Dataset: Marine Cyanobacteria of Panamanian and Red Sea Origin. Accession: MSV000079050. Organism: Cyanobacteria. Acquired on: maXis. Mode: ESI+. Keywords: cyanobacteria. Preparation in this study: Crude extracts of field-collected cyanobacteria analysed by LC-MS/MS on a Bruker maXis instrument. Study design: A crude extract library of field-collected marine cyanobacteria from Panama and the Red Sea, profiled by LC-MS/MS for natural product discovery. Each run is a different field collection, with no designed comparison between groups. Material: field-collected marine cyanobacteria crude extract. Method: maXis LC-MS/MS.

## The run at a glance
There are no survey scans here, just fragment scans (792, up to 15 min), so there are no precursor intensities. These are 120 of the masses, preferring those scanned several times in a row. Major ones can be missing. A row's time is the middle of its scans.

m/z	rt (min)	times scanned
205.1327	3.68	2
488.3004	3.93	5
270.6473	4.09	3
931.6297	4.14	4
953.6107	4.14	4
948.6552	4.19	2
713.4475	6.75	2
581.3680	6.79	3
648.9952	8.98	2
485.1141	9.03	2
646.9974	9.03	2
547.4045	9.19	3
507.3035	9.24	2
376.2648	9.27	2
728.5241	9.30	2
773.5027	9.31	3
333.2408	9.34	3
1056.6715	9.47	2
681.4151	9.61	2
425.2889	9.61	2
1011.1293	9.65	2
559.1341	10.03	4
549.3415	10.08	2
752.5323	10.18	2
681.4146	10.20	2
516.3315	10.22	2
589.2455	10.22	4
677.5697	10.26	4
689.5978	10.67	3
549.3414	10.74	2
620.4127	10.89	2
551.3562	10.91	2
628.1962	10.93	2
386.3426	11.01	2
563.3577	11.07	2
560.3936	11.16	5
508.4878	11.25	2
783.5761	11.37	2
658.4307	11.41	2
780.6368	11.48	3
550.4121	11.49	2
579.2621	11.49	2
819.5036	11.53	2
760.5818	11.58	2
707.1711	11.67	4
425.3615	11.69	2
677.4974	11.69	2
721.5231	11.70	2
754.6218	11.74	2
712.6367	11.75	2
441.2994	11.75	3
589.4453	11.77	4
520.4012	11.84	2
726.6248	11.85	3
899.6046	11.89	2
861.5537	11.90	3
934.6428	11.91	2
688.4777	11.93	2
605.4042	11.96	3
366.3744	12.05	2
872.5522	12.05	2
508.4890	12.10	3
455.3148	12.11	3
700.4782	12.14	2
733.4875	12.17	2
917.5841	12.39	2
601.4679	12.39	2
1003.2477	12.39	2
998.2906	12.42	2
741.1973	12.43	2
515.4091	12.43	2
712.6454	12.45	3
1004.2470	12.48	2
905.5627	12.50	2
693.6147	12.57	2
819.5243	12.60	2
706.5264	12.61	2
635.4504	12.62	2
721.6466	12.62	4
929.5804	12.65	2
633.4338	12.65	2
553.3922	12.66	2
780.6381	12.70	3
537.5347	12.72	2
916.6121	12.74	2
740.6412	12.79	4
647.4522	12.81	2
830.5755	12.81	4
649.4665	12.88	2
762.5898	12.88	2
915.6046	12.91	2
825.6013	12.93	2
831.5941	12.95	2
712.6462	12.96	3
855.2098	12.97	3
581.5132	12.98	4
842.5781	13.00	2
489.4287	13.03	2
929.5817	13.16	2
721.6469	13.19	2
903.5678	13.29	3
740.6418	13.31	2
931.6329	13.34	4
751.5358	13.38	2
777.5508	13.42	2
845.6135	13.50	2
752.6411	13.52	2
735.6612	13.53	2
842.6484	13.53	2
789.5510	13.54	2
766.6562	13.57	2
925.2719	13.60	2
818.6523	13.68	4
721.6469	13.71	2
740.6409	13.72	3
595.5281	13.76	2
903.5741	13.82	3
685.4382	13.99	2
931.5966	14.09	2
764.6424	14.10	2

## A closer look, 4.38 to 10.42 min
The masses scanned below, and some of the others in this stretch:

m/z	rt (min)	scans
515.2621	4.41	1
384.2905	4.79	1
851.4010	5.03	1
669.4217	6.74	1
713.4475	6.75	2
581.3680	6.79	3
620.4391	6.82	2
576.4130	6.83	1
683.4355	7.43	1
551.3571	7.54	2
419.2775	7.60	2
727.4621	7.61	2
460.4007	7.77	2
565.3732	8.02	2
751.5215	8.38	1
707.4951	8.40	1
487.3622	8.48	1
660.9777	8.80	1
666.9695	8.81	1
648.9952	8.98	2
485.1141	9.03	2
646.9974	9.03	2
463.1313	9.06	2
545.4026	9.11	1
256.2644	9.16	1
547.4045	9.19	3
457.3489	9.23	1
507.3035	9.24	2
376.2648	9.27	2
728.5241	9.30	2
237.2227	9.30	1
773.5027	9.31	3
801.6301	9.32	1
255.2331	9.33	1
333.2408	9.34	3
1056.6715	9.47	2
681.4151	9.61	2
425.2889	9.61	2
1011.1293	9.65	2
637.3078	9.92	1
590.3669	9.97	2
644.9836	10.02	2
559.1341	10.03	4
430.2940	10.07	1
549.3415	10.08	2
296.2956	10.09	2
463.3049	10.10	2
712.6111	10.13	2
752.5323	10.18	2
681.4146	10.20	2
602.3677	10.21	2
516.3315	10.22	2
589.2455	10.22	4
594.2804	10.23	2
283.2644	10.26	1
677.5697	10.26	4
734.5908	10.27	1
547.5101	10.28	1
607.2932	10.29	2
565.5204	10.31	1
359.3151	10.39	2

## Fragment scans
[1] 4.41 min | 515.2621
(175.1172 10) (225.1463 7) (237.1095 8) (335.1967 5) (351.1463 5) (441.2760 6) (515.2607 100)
Ion C27H40NaO8+, likely [M+Na]+ of C27H40O8; structure open. Another ion of the same compound would help confirm this. Estimated probability 0.88.
Peak formulas, by exact mass: 335.1967: C21H28NaO2+; 351.1463: C18H23O7+; 515.2607: C27H40NaO8+ (precursor)

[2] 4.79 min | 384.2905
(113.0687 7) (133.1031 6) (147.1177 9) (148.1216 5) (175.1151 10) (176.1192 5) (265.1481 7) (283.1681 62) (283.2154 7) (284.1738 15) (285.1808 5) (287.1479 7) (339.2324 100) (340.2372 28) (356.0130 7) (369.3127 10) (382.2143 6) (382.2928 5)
Composition C25H38NO2+; not identified further. Estimated probability 0.97. Likely class: Benzene and substituted derivatives.
Peak formulas, by exact mass: 133.1031: C10H13+; 147.1177: C11H15+; 283.1681: C19H23O2+; 339.2324: C23H31O2+ loss of C2H7N

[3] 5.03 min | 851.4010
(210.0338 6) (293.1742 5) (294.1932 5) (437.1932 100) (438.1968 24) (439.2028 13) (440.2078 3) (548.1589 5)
Best ion formula, uncertain: C48H60NaO12+. A better scan would help confirm this. Estimated probability 0.76.

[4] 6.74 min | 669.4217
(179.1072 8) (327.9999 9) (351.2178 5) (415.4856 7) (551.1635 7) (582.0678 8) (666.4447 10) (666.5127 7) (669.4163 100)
Composition C34H62NaO11+; not identified further. Another ion of the same compound would help confirm this.

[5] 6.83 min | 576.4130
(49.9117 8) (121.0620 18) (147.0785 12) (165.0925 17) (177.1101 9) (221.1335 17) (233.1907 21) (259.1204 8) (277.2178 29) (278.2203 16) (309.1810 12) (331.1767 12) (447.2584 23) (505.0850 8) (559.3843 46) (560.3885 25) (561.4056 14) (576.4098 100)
Composition C30H58NO9+; not identified further. Estimated probability 1.00. Likely class: Benzene and substituted derivatives.
Peak formulas, by exact mass: 165.0925: C10H13O2+; 177.1101: C8H17O4+; 221.1335: C17H17+; 233.1907: C16H25O+; 277.2178: C18H29O2+; 331.1767: C16H27O7+; 447.2584: C22H39O9+; 559.3843: C30H55O9+ loss of NH3; 576.4098: C30H58NO9+ (precursor)

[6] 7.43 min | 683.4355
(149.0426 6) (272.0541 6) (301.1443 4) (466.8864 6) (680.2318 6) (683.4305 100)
Tentatively CCCCCCCCCc1ccc(OCCOCCOCCOCCOCCOCCOCCOCCOCCOCCO)cc1 (C35H64O11, [M+Na]+). Another ion of the same compound would help confirm this. Estimated probability 0.56.
Peak formulas, by exact mass: 149.0426: C5H9O5+; 683.4305: C35H64NaO11+ (precursor)

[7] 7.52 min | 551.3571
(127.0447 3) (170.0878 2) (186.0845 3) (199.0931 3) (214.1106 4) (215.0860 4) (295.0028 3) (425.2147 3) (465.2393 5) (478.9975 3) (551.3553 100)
Best ion formula, uncertain: C31H51O8+.

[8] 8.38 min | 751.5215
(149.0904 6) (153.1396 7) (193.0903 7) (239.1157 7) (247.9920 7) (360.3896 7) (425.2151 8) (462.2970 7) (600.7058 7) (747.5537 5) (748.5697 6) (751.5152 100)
Best ion formula, uncertain: C37H76NaO13+. Another ion of the same compound would help confirm this.

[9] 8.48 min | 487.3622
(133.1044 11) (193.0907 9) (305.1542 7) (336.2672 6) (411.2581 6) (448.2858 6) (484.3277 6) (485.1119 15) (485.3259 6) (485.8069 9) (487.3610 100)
Best ion formula, uncertain: C25H52NaO7+. Another ion of the same compound would help confirm this.

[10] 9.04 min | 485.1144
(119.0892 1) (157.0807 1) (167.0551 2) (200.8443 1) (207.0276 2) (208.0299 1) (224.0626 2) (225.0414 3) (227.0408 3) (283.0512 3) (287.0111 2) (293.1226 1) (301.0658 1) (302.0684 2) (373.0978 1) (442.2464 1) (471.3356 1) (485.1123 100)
Reads as siloxane background ion. Estimated probability 0.89.

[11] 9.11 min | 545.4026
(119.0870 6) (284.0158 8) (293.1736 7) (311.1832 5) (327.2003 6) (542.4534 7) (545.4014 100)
Best ion formula, uncertain: C28H58NaO8+. Another ion of the same compound would help confirm this.

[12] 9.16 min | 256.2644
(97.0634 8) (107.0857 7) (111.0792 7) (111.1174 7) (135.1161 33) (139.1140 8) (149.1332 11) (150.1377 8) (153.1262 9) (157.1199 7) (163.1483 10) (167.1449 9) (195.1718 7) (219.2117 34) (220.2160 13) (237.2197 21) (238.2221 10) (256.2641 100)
Best ion formula, uncertain: C16H34NO+.

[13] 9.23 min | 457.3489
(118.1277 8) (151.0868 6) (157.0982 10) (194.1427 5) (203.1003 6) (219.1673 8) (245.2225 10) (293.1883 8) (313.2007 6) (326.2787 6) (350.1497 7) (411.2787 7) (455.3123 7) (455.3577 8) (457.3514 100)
Best ion formula, uncertain: C24H50NaO6+. Another ion of the same compound would help confirm this.

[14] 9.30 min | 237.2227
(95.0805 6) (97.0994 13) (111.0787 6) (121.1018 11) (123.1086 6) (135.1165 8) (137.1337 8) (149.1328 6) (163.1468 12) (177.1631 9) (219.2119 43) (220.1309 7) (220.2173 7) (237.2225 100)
Composition C16H29O+; not identified further. Estimated probability 0.96.
Peak formulas, by exact mass: 97.0994: C7H13+; 111.0787: C7H11O+; 121.1018: C9H13+; 135.1165: C10H15+; 137.1337: C10H17+; 149.1328: C11H17+ loss of C5H12O; 163.1468: C12H19+ loss of C4H10O; 177.1631: C13H21+ loss of C3H8O; 219.2119: C16H27+ loss of H2O; 237.2225: C16H29O+ (precursor)

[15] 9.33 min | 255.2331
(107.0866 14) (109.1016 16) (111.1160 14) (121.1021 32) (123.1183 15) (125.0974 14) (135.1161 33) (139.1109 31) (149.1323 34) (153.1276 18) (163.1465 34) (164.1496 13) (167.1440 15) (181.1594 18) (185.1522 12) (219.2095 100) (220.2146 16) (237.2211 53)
Composition C16H31O2+; not identified further. Estimated probability 1.00.
Peak formulas, by exact mass: 107.0866: C8H11+; 109.1016: C8H13+; 111.1160: C8H15+; 121.1021: C9H13+; 123.1183: C9H15+; 125.0974: C8H13O+; 135.1161: C10H15+; 139.1109: C9H15O+; 153.1276: C10H17O+; 167.1440: C11H19O+ loss of C5H12O; 181.1594: C12H21O+ loss of C4H10O; 185.1522: C11H21O2+ loss of C5H10; 219.2095: C16H27+ loss of 2 H2O; 237.2211: C16H29O+ loss of H2O

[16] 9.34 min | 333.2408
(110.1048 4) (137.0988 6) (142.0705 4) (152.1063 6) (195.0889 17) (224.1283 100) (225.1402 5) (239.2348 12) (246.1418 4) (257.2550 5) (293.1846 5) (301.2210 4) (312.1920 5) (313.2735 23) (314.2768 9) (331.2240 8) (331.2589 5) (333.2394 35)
Best ion formula, uncertain: C21H33O3+. A better scan would help confirm this. Some main peaks are unassigned, so the spectrum may be mixed.

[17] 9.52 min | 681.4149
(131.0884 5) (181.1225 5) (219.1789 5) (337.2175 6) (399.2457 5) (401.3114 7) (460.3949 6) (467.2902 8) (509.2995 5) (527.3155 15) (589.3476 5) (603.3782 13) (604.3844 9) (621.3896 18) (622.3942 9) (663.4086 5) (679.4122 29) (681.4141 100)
Best ion formula, uncertain: C42H58NaO6+. Another ion of the same compound would help confirm this. Estimated probability 0.87.
Peak formulas, by exact mass: 181.1225: C11H17O2+; 621.3896: C40H54NaO4+ loss of C2H4O2; 663.4086: C42H56NaO5+ loss of H2O

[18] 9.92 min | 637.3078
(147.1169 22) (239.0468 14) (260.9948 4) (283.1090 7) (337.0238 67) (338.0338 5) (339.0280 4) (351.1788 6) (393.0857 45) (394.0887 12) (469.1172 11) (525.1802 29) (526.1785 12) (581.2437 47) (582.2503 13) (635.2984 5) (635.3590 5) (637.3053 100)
Best ion formula, uncertain: C33H51O8P2+. Estimated probability 0.58.
Peak formulas, by exact mass: 147.1169: C11H15+; 393.0857: C15H23O8P2+; 469.1172: C21H27O8P2+; 525.1802: C25H35O8P2+; 581.2437: C29H43O8P2+ loss of C4H8; 637.3053: C33H51O8P2+ (precursor)
Candidates for C33H50O8P2 [M+H]+, with the chance of each: CC(C)(C)c1ccc(OP2(=O)OCC3(CO2)COP(=O)(Oc2ccc(C(C)(C)C)cc2C(C)(C)C)OC3)c(C(C)(C)C)c1 47%; not listed 53%

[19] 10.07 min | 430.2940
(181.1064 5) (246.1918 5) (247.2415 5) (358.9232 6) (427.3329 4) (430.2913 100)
Best ion formula, uncertain: C24H41NNaO4+. Another ion of the same compound would help confirm this.

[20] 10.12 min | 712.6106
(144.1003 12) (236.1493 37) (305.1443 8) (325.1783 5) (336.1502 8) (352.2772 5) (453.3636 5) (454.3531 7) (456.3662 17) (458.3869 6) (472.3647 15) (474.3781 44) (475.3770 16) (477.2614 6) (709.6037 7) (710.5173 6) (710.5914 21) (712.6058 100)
Best ion formula, uncertain: C42H82NO7+.
Peak formulas, by exact mass: 144.1003: C7H14NO2+; 236.1493: C10H22NO5+; 454.3531: C26H48NO5+; 456.3662: C26H50NO5+; 458.3869: C26H52NO5+; 472.3647: C26H50NO6+; 474.3781: C26H52NO6+; 712.6058: C42H82NO7+ (precursor)

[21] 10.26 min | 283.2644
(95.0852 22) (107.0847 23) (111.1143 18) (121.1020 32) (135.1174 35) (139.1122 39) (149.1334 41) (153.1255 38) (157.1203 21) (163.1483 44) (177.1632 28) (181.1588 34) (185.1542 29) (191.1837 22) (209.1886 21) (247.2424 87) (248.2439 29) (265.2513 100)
Composition C18H35O2+; not identified further. Estimated probability 1.00.
Peak formulas, by exact mass: 95.0852: C7H11+; 107.0847: C8H11+; 121.1020: C9H13+; 135.1174: C10H15+; 139.1122: C9H15O+; 149.1334: C11H17+; 181.1588: C12H21O+; 185.1542: C11H21O2+ loss of C7H14; 209.1886: C14H25O+ loss of C4H10O; 247.2424: C18H31+ loss of 2 H2O; 265.2513: C18H33O+ loss of H2O

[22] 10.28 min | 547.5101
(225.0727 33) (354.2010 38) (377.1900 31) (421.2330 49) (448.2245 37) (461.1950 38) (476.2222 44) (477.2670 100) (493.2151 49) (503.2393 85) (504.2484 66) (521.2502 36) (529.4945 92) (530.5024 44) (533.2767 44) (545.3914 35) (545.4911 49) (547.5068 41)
Composition C36H67O3+; not identified further. Another ion of the same compound would help confirm this. Some main peaks are unassigned, so the spectrum may be mixed.

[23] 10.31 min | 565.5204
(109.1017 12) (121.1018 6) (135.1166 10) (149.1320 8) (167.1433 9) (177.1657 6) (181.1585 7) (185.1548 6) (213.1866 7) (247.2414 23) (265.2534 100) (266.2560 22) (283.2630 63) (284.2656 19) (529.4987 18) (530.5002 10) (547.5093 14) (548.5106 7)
Composition C36H69O4+; not identified further. Estimated probability 1.00.
Peak formulas, by exact mass: 109.1017: C8H13+; 121.1018: C9H13+; 135.1166: C10H15+; 149.1320: C11H17+; 167.1433: C11H19O+; 177.1657: C13H21+; 181.1585: C12H21O+; 185.1548: C11H21O2+; 213.1866: C13H25O2+; 247.2414: C18H31+; 265.2534: C18H33O+; 283.2630: C18H35O2+; 529.4987: C36H65O2+ loss of 2 H2O; 547.5093: C36H67O3+ loss of H2O

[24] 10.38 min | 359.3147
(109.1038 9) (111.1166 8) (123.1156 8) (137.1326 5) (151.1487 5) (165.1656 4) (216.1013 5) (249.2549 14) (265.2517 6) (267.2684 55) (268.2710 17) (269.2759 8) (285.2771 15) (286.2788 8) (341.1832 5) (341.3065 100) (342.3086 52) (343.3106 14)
Likely the lipid MG 18:0 (C21H42O4, [M+H]+). Estimated probability 0.71.
Peak formulas, by exact mass: 111.1166: C8H15+; 123.1156: C9H15+; 137.1326: C10H17+; 151.1487: C11H19+; 165.1656: C12H21+; 249.2549: C18H33+; 265.2517: C18H33O+; 267.2684: C18H35O+ loss of C3H8O3; 285.2771: C18H37O2+ loss of C3H6O2; 341.3065: C21H41O3+ loss of H2O

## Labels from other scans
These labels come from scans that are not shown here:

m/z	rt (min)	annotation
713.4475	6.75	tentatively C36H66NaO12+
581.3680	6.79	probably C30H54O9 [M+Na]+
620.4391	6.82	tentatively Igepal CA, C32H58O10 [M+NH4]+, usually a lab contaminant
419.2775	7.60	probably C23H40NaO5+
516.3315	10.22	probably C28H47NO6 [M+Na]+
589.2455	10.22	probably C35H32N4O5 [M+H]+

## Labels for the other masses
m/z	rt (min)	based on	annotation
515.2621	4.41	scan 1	probably C27H40O8 [M+Na]+
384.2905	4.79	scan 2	C25H38NO2+
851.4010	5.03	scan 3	tentatively C48H60NaO12+
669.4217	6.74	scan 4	probably C34H62NaO11+
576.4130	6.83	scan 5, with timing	probably [M+NH4]+ of the molecule that gives 581.3680 (C30H54O9)
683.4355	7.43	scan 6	tentatively CCCCCCCCCc1ccc(OCCOCCOCCOCCOCCOCCOCCOCCOCCOCCO)cc1, C35H64O11 [M+Na]+, usually a lab contaminant
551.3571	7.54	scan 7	tentatively C31H51O8+
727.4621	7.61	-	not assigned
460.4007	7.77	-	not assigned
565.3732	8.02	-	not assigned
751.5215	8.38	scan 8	tentatively C37H76NaO13+
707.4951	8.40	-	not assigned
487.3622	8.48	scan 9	tentatively C25H52NaO7+
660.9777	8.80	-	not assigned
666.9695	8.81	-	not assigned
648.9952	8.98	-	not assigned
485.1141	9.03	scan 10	probably a siloxane background ion
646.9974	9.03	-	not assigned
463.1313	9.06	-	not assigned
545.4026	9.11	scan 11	tentatively C28H58NaO8+
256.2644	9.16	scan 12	tentatively C16H34NO+
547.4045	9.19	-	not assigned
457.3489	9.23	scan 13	tentatively C24H50NaO6+
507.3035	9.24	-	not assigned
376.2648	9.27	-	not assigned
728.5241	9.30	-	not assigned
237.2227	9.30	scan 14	C16H29O+
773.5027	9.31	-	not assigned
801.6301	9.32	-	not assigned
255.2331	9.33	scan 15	C16H31O2+
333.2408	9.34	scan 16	tentatively C21H33O3+ (the spectrum may be mixed)
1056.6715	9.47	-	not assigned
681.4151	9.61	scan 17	tentatively C42H58NaO6+
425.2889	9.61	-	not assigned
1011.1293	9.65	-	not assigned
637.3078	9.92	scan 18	tentatively C33H51O8P2+
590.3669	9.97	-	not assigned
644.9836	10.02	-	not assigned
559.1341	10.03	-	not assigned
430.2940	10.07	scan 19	tentatively C24H41NNaO4+
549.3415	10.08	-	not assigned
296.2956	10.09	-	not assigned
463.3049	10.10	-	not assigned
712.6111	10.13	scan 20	tentatively C42H82NO7+
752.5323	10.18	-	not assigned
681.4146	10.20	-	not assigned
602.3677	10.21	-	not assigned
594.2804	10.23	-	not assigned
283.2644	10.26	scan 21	C18H35O2+
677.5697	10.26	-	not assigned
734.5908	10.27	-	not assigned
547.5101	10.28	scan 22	probably C36H67O3+ (the spectrum may be mixed)
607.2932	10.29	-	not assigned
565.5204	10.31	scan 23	C36H69O4+
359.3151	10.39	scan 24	likely MG 18:0, C21H42O4 [M+H]+

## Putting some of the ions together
- At 6.79 min, 2 masses probably come from one molecule, C30H54O9: 581.3680 [M+Na]+ and 576.4130 [M+NH4]+.